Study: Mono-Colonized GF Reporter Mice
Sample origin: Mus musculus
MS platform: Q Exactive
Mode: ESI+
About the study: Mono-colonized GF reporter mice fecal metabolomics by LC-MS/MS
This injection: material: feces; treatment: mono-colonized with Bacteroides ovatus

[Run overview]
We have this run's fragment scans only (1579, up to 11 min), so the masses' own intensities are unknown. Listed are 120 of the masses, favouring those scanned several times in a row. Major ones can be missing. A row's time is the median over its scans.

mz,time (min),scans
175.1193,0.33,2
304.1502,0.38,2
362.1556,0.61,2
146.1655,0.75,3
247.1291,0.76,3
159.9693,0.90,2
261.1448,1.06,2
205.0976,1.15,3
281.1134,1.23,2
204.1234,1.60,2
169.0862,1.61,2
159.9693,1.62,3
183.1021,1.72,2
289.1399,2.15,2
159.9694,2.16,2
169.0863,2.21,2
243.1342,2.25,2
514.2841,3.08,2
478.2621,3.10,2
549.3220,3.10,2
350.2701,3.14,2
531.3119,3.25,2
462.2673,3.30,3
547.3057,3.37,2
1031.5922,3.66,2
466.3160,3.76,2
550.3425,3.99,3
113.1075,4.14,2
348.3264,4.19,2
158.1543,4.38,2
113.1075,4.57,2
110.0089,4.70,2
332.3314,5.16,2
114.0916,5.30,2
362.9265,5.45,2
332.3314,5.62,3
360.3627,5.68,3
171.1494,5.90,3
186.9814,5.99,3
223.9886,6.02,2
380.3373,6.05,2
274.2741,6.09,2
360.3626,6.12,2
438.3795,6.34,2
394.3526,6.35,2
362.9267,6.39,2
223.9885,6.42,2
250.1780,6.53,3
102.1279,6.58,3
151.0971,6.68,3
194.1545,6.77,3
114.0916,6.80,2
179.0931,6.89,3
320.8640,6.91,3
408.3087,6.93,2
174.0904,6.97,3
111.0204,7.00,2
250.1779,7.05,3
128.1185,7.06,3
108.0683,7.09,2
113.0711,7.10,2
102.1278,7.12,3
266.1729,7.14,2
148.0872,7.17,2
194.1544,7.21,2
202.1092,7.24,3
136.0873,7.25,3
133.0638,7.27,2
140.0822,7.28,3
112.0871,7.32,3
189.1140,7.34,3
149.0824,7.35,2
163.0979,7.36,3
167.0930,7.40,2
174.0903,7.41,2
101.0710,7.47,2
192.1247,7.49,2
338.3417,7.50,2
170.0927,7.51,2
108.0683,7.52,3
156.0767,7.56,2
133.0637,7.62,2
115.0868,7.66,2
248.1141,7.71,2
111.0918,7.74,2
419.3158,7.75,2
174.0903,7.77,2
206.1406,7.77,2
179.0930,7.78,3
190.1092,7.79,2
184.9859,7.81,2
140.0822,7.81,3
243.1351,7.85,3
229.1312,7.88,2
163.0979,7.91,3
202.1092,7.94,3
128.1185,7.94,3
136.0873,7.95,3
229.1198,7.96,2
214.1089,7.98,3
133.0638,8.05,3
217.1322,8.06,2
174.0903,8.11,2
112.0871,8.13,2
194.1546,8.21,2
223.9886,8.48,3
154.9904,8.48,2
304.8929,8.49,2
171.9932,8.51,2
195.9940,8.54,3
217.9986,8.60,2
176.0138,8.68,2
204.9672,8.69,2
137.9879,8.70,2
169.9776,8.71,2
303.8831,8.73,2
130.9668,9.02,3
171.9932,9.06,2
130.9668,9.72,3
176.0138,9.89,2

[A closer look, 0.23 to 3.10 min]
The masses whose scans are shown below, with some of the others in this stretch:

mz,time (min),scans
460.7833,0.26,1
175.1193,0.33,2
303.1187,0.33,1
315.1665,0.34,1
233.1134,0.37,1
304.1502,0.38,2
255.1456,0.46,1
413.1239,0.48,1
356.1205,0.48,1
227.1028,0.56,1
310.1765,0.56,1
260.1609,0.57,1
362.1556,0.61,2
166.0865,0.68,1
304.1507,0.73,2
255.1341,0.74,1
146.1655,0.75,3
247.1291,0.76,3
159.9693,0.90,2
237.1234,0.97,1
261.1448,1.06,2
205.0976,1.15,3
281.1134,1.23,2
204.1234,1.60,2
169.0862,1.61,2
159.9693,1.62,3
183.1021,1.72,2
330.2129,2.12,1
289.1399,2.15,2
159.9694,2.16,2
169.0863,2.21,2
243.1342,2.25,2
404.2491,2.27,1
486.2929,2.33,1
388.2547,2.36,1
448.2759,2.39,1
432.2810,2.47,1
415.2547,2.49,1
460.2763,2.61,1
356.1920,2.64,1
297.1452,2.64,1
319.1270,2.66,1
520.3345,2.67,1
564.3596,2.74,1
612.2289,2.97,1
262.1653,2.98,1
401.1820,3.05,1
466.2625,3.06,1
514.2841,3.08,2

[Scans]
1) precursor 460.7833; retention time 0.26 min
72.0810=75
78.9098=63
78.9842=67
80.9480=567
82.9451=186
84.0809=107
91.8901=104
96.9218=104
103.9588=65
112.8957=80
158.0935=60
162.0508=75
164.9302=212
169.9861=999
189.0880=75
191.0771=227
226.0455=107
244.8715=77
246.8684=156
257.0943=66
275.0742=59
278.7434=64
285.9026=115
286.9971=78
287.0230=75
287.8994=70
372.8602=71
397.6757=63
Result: Reads as inorganic or metal-containing ion.

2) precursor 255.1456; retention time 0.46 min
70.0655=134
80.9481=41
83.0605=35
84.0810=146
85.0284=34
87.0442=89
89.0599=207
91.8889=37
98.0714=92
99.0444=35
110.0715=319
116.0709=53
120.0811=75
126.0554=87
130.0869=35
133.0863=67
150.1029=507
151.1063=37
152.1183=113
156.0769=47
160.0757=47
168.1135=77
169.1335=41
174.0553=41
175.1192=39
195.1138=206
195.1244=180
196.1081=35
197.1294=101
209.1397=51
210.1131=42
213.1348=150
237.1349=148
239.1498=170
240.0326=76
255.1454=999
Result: Likely formula C11H18N4O3 ([M+H]+, ion C11H19N4O3+).
Peak formulas, by exact mass:
- 70.0655 = C4H8N+ (C7H11N3O3 lost)
- 83.0605 = C4H7N2+ (C7H12N2O3 lost)
- 84.0810 = C5H10N+ (C6H9N3O3 lost)
- 85.0284 = C4H5O2+ (C7H14N4O lost)
- 87.0442 = C4H7O2+ (C7H12N4O lost)
- 98.0714 = C4H8N3+ (C7H11NO3 lost)
- 99.0444 = C5H7O2+ (C6H12N4O lost)
- 110.0715 = C5H8N3+ (C6H11NO3 lost)
- 116.0709 = C5H10NO2+ (C6H9N3O lost)
- 120.0811 = C8H10N+ (C3H9N3O3 lost)
- 126.0554 = C6H8NO2+ (C5H11N3O lost)
- 130.0869 = C6H12NO2+ (C5H7N3O lost)
- 150.1029 = C8H12N3+ (C3H7NO3 lost)
- 152.1183 = C8H14N3+ (C3H5NO3 lost)
- 156.0769 = C6H10N3O2+ (C5H9NO lost)
- 160.0757 = C10H10NO+
- 168.1135 = C8H14N3O+ (C3H5NO2 lost)
- 169.1335 = C9H17N2O+ (C2H2N2O2 lost)
- 175.1192 = C6H15N4O2+ (C5H4O lost)
- 195.1138 = C10H15N2O2+ (CH4N2O lost)
- 195.1244 = C9H15N4O+ (C2H4O2 lost)
- 196.1081 = C9H14N3O2+ (C2H5NO lost)
- 197.1294 = C10H17N2O2+ (CH2N2O lost)
- 209.1397 = C10H17N4O+ (CH2O2 lost)
- 213.1348 = C9H17N4O2+ (C2H2O lost)
- 237.1349 = C11H17N4O2+ (H2O lost)
- 255.1454 = C11H19N4O3+ (precursor)

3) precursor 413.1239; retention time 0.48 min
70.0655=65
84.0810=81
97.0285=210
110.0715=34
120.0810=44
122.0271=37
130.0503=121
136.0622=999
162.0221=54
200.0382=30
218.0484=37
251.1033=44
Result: Likely formula C15H20N6O6S ([M+H]+, ion C15H21N6O6S+). Class: 5'-deoxyribonucleosides.
Peak formulas, by exact mass:
- 70.0655 = C4H8N+
- 84.0810 = C5H10N+
- 97.0285 = C5H5O2+
- 120.0810 = C8H10N+
- 130.0503 = C5H8NO3+
- 136.0622 = C5H6N5+
- 162.0221 = C5H8NO3S+
- 251.1033 = C12H15N2O4+ (C3H6N4O2S lost)
Ranked candidates for C15H20N6O6S [M+H]+:
- CC(=O)NC(CSCC1OC(n2cnc3c(N)ncnc32)C(O)C1O)C(=O)O (in silico), p=0.22
- other, p=0.78

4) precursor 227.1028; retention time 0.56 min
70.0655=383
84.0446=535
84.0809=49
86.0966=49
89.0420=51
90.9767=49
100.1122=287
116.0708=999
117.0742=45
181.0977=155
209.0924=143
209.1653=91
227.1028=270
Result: Likely formula C10H14N2O4 ([M+H]+, ion C10H15N2O4+).
Peak formulas, by exact mass:
- 70.0655 = C4H8N+ (C6H7NO4 lost)
- 84.0446 = C4H6NO+ (C6H9NO3 lost)
- 84.0809 = C5H10N+ (C5H5NO4 lost)
- 86.0966 = C5H12N+ (C5H3NO4 lost)
- 116.0708 = C5H10NO2+ (C5H5NO2 lost)
- 181.0977 = C9H13N2O2+ (CH2O2 lost)
- 209.0924 = C10H13N2O3+ (H2O lost)
- 227.1028 = C10H15N2O4+ (precursor)

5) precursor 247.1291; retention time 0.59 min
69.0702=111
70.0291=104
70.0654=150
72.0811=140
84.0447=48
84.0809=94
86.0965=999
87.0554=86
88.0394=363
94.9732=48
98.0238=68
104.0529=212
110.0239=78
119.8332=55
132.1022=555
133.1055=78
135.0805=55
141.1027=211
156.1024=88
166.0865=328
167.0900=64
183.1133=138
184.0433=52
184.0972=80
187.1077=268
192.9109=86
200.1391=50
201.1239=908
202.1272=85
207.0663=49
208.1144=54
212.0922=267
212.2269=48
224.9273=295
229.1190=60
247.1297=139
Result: Level 3: C10H18N2O5 | [M+H]+ | aspartylleucine or isomer | CC(C)CC(NC(=O)C(N)CC(=O)O)C(=O)O.
Peak formulas, by exact mass:
- 69.0702 = C5H9+ (C5H10N2O5 lost)
- 70.0291 = C3H4NO+ (C7H15NO4 lost)
- 70.0654 = C4H8N+ (C6H11NO5 lost)
- 72.0811 = C4H10N+ (C6H9NO5 lost)
- 84.0447 = C4H6NO+ (C6H13NO4 lost)
- 84.0809 = C5H10N+ (C5H9NO5 lost)
- 86.0965 = C5H12N+ (C5H7NO5 lost)
- 87.0554 = C3H7N2O+ (C7H12O4 lost)
- 88.0394 = C3H6NO2+ (C7H13NO3 lost)
- 98.0238 = C4H4NO2+ (C6H15NO3 lost)
- 110.0239 = C5H4NO2+
- 132.1022 = C6H14NO2+ (C4H5NO3 lost)
- 141.1027 = C7H13N2O+ (C3H6O4 lost)
- 156.1024 = C8H14NO2+ (C2H5NO3 lost)
- 166.0865 = C9H12NO2+
- 183.1133 = C9H15N2O2+ (CH2O2 + H2O lost)
- 184.0972 = C9H14NO3+ (CH5NO2 lost)
- 187.1077 = C8H15N2O3+ (C2H4O2 lost)
- 201.1239 = C9H17N2O3+ (CH2O2 lost)
- 212.0922 = C10H14NO4+ (H2O + NH3 lost)
- 229.1190 = C10H17N2O4+ (H2O lost)
- 247.1297 = C10H19N2O5+ (precursor)

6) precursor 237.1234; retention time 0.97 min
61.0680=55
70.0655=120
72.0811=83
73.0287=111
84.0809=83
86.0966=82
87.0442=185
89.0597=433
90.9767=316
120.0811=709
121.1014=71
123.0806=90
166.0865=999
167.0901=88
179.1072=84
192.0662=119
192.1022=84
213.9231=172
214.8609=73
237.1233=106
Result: Composition C12H17N2O3+; not identified further.
Peak formulas, by exact mass:
- 70.0655 = C4H8N+ (C8H9NO3 lost)
- 72.0811 = C4H10N+ (C8H7NO3 lost)
- 73.0287 = C3H5O2+ (C9H12N2O lost)
- 84.0809 = C5H10N+ (C7H7NO3 lost)
- 86.0966 = C5H12N+ (C7H5NO3 lost)
- 87.0442 = C4H7O2+ (C8H10N2O lost)
- 120.0811 = C8H10N+ (C4H7NO3 lost)
- 121.1014 = C9H13+ (C3H4N2O3 lost)
- 123.0806 = C8H11O+ (C4H6N2O2 lost)
- 166.0865 = C9H12NO2+ (C3H5NO lost)
- 179.1072 = C11H15O2+ (CH2N2O lost)
- 192.0662 = C10H10NO3+ (C2H7N lost)
- 192.1022 = C11H14NO2+ (CH3NO lost)
- 237.1233 = C12H17N2O3+ (precursor)
Ranked candidates for C12H16N2O3 [M+H]+:
- Ala-phe, CC(N)C(=O)NC(Cc1ccccc1)C(=O)O, p=0.29
- 2-(ethylcarbamoylamino)-3-phenylpropanoic acid, CCNC(=O)NC(Cc1ccccc1)C(=O)O, p=0.08
- beta-Ala-Phe, NCCC(=O)NC(Cc1ccccc1)C(=O)O, p=0.03
- other, p=0.60

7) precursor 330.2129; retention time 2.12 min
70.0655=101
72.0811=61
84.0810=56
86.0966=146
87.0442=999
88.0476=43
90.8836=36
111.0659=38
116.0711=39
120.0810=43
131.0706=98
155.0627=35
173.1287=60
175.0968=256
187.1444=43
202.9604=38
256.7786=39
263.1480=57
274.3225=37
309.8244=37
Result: Low-mass fragments fit 173.1287 C8H17N2O2+, 87.0442 C4H7O2+, 86.0966 C5H12N+, 84.0810 C5H10N+, 72.0811 C4H10N+, 70.0655 C4H8N+.

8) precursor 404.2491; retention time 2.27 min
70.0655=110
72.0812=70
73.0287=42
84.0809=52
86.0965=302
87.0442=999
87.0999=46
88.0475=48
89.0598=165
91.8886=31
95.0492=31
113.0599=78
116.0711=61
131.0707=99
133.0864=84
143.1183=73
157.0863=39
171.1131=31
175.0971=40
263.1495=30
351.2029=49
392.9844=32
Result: Low-mass fragments fit 143.1183 C7H15N2O+, 133.0864 C6H13O3+, 131.0707 C6H11O3+, 116.0711 C5H10NO2+, 113.0599 C6H9O2+, 89.0598 C4H9O2+, 87.0442 C4H7O2+, 86.0965 C5H12N+, 84.0809 C5H10N+, 72.0812 C4H10N+, 70.0655 C4H8N+. Often a marker: 89.0598 (polyethylene glycol unit), 86.0965 (leucine or isoleucine immonium); isomers are possible.

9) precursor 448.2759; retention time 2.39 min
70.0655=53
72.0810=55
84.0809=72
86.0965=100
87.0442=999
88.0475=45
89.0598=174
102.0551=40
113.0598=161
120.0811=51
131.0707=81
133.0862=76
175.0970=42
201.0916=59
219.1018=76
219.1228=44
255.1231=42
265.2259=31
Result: Tentative composition C18H42NO11+.
Peak formulas, by exact mass:
- 87.0442 = C4H7O2+
- 89.0598 = C4H9O2+
- 113.0598 = C6H9O2+
- 131.0707 = C6H11O3+
- 133.0862 = C6H13O3+
- 175.0970 = C8H15O4+
- 201.0916 = C13H13O2+
- 219.1018 = C13H15O3+
- 219.1228 = C10H19O5+

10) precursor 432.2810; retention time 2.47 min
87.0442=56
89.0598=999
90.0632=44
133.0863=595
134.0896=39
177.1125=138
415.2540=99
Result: Likely Nonaethylene glycol, OCCOCCOCCOCCOCCOCCOCCOCCOCCO (C18H38O10, [M+NH4]+).
Peak formulas, by exact mass:
- 87.0442 = C4H7O2+
- 89.0598 = C4H9O2+
- 133.0863 = C6H13O3+
- 177.1125 = C8H17O4+
- 415.2540 = C18H39O10+ (NH3 lost)
Ranked candidates for C18H38O10 [M+NH4]+:
- Nonaethylene glycol, OCCOCCOCCOCCOCCOCCOCCOCCOCCO, p=0.88
- other, p=0.12

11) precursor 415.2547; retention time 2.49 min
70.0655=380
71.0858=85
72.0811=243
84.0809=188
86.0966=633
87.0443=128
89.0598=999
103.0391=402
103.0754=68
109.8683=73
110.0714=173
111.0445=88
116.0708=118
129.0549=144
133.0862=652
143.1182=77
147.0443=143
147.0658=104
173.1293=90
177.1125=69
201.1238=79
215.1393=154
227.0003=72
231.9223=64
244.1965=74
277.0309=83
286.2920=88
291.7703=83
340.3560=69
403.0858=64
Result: Appears at about the same time as scan 10, and together they fit one molecule, C18H38O10, as [M+NH4]+ there and [M+H]+ here. Going by this scan only: Tentative composition C19H35N4O6+.
Peak formulas, by exact mass:
- 70.0655 = C4H8N+
- 71.0858 = C5H11+
- 72.0811 = C4H10N+
- 84.0809 = C5H10N+
- 86.0966 = C5H12N+
- 87.0443 = C4H7O2+
- 89.0598 = C4H9O2+
- 103.0391 = C4H7O3+
- 103.0754 = C5H11O2+
- 110.0714 = C5H8N3+
- 111.0445 = C6H7O2+
- 116.0708 = C5H10NO2+
- 129.0549 = C6H9O3+
- 133.0862 = C6H13O3+
- 143.1182 = C7H15N2O+
- 147.0443 = C9H7O2+
- 173.1293 = C8H17N2O2+
- 177.1125 = C8H17O4+
- 201.1238 = C9H17N2O3+
- 215.1393 = C10H19N2O3+

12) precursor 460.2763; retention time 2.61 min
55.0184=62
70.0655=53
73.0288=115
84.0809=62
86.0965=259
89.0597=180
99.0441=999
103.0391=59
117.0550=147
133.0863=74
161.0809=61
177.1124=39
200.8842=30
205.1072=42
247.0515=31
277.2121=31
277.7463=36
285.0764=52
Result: Composition C19H42NO11+; not identified further.
Peak formulas, by exact mass:
- 55.0184 = C3H3O+
- 73.0288 = C3H5O2+
- 89.0597 = C4H9O2+
- 99.0441 = C5H7O2+
- 103.0391 = C4H7O3+
- 117.0550 = C5H9O3+
- 133.0863 = C6H13O3+
- 161.0809 = C7H13O4+
- 205.1072 = C9H17O5+

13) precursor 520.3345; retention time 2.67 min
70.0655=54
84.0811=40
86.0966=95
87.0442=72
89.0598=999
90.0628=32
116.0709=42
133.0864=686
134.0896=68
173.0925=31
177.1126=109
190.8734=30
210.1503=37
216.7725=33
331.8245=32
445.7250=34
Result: Composition C22H50NO12+; not identified further. Class: Organooxygen compounds.
Peak formulas, by exact mass:
- 87.0442 = C4H7O2+
- 89.0598 = C4H9O2+
- 133.0864 = C6H13O3+
- 177.1126 = C8H17O4+

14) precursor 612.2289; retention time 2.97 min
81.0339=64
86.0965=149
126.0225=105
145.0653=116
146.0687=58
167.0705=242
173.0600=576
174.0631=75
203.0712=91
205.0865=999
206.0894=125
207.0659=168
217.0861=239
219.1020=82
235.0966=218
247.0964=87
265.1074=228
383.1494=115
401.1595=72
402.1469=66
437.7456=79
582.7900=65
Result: Likely formula C28H34O14 ([M+NH4]+, ion C28H38NO14+).
Peak formulas, by exact mass:
- 81.0339 = C5H5O+
- 145.0653 = C10H9O+
- 167.0705 = C9H11O3+
- 173.0600 = C11H9O2+
- 203.0712 = C12H11O3+
- 205.0865 = C12H13O3+
- 207.0659 = C11H11O4+
- 217.0861 = C13H13O3+
- 219.1020 = C13H15O3+
- 235.0966 = C13H15O4+
- 247.0964 = C14H15O4+
- 265.1074 = C14H17O5+
- 383.1494 = C22H23O6+
- 401.1595 = C22H25O7+
Ranked candidates for C28H34O14 [M+NH4]+:
- COc1cc(C2OCC3C(c4cc(OC)c(OC5OC(C(=O)O)C(O)C(O)C5O)c(OC)c4)OCC23)cc(OC)c1O (in silico), p=0.10
- other, p=0.90

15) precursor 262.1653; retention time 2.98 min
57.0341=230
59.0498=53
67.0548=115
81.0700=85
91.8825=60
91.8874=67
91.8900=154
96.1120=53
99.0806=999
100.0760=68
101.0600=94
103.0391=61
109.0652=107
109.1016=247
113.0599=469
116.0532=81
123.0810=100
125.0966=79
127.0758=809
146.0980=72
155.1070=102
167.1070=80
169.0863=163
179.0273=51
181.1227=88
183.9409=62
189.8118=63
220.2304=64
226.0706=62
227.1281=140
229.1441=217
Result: Likely formula C12H20O5 ([M+NH4]+, ion C12H24NO5+).
Peak formulas, by exact mass:
- 57.0341 = C3H5O+
- 59.0498 = C3H7O+
- 67.0548 = C5H7+ (C7H17NO5 lost)
- 81.0700 = C6H9+ (C6H15NO5 lost)
- 99.0806 = C6H11O+ (C6H13NO4 lost)
- 101.0600 = C5H9O2+ (C7H15NO3 lost)
- 103.0391 = C4H7O3+ (C8H17NO2 lost)
- 109.0652 = C7H9O+
- 109.1016 = C8H13+ (C4H11NO5 lost)
- 113.0599 = C6H9O2+ (C6H15NO3 lost)
- 123.0810 = C8H11O+
- 125.0966 = C8H13O+ (C4H11NO4 lost)
- 127.0758 = C7H11O2+ (C5H13NO3 lost)
- 155.1070 = C9H15O2+ (C3H9NO3 lost)
- 167.1070 = C10H15O2+
- 169.0863 = C9H13O3+
- 181.1227 = C11H17O2+
- 227.1281 = C12H19O4+ (H2O + NH3 lost)

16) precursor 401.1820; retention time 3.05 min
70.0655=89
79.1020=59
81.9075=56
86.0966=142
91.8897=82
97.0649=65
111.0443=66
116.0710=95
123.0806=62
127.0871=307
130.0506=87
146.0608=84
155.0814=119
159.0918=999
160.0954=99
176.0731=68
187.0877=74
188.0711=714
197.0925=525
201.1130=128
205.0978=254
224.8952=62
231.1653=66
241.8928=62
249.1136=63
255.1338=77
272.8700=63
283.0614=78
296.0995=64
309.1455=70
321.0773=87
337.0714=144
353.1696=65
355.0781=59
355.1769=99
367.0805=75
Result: Likely formula C20H24N4O5 ([M+H]+, ion C20H25N4O5+).
Peak formulas, by exact mass:
- 70.0655 = C4H8N+
- 86.0966 = C5H12N+
- 97.0649 = C6H9O+
- 111.0443 = C6H7O2+
- 116.0710 = C5H10NO2+
- 123.0806 = C8H11O+
- 127.0871 = C6H11N2O+
- 130.0506 = C5H8NO3+
- 146.0608 = C9H8NO+
- 155.0814 = C7H11N2O2+
- 159.0918 = C10H11N2+
- 187.0877 = C11H11N2O+
- 188.0711 = C11H10NO2+
- 197.0925 = C9H13N2O3+
- 205.0978 = C11H13N2O2+ (C9H12N2O3 lost)
- 255.1338 = C12H19N2O4+ (C8H6N2O lost)
- 283.0614 = C16H11O5+ (C4H14N4 lost)
- 309.1455 = C15H21N2O5+ (C5H4N2 lost)
- 355.1769 = C19H23N4O3+ (CH2O2 lost)
Ranked candidates for C20H24N4O5 [M+H]+:
- CC(C)C1N=C(O)C(CC(=O)NC(Cc2c[nH]c3ccccc23)C(=O)O)N=C1O (in silico), p=0.06
- CC=C(NC(=O)C(C)NC(C)=O)C(=O)NC(Cc1c[nH]c2ccccc12)C(=O)O (in silico), p=0.04
- other, p=0.90

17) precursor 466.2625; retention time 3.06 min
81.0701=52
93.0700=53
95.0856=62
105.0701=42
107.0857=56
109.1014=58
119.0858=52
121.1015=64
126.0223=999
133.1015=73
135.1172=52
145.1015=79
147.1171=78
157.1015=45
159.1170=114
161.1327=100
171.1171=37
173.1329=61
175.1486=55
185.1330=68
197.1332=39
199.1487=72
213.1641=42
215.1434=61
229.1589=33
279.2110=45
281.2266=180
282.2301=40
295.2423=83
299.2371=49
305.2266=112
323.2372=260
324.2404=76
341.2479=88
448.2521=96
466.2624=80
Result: Composition C25H40NO5S+; not identified further.
Peak formulas, by exact mass:
- 81.0701 = C6H9+
- 93.0700 = C7H9+
- 95.0856 = C7H11+
- 105.0701 = C8H9+
- 107.0857 = C8H11+
- 109.1014 = C8H13+
- 119.0858 = C9H11+
- 121.1015 = C9H13+
- 126.0223 = C2H8NO3S+
- 133.1015 = C10H13+
- 135.1172 = C10H15+
- 145.1015 = C11H13+
- 147.1171 = C11H15+
- 157.1015 = C12H13+
- 159.1170 = C12H15+
- 161.1327 = C12H17+
- 173.1329 = C13H17+
- 175.1486 = C13H19+
- 185.1330 = C14H17+
- 199.1487 = C15H19+
- 213.1641 = C16H21+
- 215.1434 = C15H19O+
- 279.2110 = C21H27+
- 281.2266 = C21H29+ (C4H11NO5S lost)
- 295.2423 = C22H31+ (C3H9NO5S lost)
- 299.2371 = C21H31O+ (C4H9NO4S lost)
- 305.2266 = C23H29+
- 323.2372 = C23H31O+
- 341.2479 = C23H33O2+ (C2H7NO3S lost)
- 448.2521 = C25H38NO4S+ (H2O lost)
- 466.2624 = C25H40NO5S+ (precursor)

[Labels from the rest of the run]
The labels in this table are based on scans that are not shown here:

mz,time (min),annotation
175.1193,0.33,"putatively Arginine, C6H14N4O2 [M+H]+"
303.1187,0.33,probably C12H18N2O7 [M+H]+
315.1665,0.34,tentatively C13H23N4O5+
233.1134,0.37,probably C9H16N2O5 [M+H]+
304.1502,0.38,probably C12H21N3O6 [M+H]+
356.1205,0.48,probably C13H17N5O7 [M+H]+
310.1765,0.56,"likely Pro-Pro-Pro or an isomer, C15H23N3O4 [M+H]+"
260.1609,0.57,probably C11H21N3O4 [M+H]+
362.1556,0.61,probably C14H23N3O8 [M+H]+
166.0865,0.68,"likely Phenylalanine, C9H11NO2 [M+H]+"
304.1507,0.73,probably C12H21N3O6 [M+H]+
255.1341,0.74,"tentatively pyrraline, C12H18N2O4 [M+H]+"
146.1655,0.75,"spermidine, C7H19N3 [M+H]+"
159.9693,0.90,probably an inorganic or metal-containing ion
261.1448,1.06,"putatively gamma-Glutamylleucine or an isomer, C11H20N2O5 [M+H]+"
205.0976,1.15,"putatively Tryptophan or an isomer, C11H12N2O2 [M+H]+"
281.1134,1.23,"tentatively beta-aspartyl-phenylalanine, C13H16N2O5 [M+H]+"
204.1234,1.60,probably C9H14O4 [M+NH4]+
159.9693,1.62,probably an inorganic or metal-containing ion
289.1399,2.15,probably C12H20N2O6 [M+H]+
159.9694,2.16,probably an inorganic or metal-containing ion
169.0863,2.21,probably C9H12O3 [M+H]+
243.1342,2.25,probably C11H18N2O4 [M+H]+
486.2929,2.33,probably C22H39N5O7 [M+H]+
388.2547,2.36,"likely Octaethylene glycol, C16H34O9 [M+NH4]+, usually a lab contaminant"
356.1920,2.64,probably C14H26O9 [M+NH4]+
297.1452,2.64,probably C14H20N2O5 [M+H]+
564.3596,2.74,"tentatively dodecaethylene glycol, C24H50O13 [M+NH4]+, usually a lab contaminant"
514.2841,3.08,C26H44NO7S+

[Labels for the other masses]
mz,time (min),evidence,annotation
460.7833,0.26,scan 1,probably an inorganic or metal-containing ion
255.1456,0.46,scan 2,probably C11H18N4O3 [M+H]+
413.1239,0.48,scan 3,probably C15H20N6O6S [M+H]+
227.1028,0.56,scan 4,probably C10H14N2O4 [M+H]+
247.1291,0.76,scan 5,"tentatively aspartylleucine or an isomer, C10H18N2O5 [M+H]+"
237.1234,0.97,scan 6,C12H17N2O3+
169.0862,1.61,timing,probably [M+H-H2O]+ of the molecule that gives 204.1234 (C9H14O4)
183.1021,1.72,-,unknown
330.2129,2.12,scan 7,unknown
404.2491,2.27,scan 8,unknown
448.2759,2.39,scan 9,tentatively C18H42NO11+
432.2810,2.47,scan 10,"likely Nonaethylene glycol, C18H38O10 [M+NH4]+, usually a lab contaminant"
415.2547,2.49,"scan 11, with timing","tentatively C19H35N4O6+, though it may just be [M+H]+ of the molecule that gives 432.2810 (likely Nonaethylene glycol), usually a lab contaminant"
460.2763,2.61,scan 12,C19H42NO11+
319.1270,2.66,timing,probably [M+Na]+ of the molecule that gives 297.1452 (C14H20N2O5)
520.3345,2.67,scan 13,C22H50NO12+
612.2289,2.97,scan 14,probably C28H34O14 [M+NH4]+
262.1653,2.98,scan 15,probably C12H20O5 [M+NH4]+
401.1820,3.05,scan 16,probably C20H24N4O5 [M+H]+
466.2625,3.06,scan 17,C25H40NO5S+

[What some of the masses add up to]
- At 1.60 min, 2 masses probably come from one molecule, C9H14O4: 204.1234 [M+NH4]+ and 169.0862 [M+H-H2O]+.
- At 2.64 min, 2 masses probably come from one molecule, C14H20N2O5: 297.1452 [M+H]+ and 319.1270 [M+Na]+.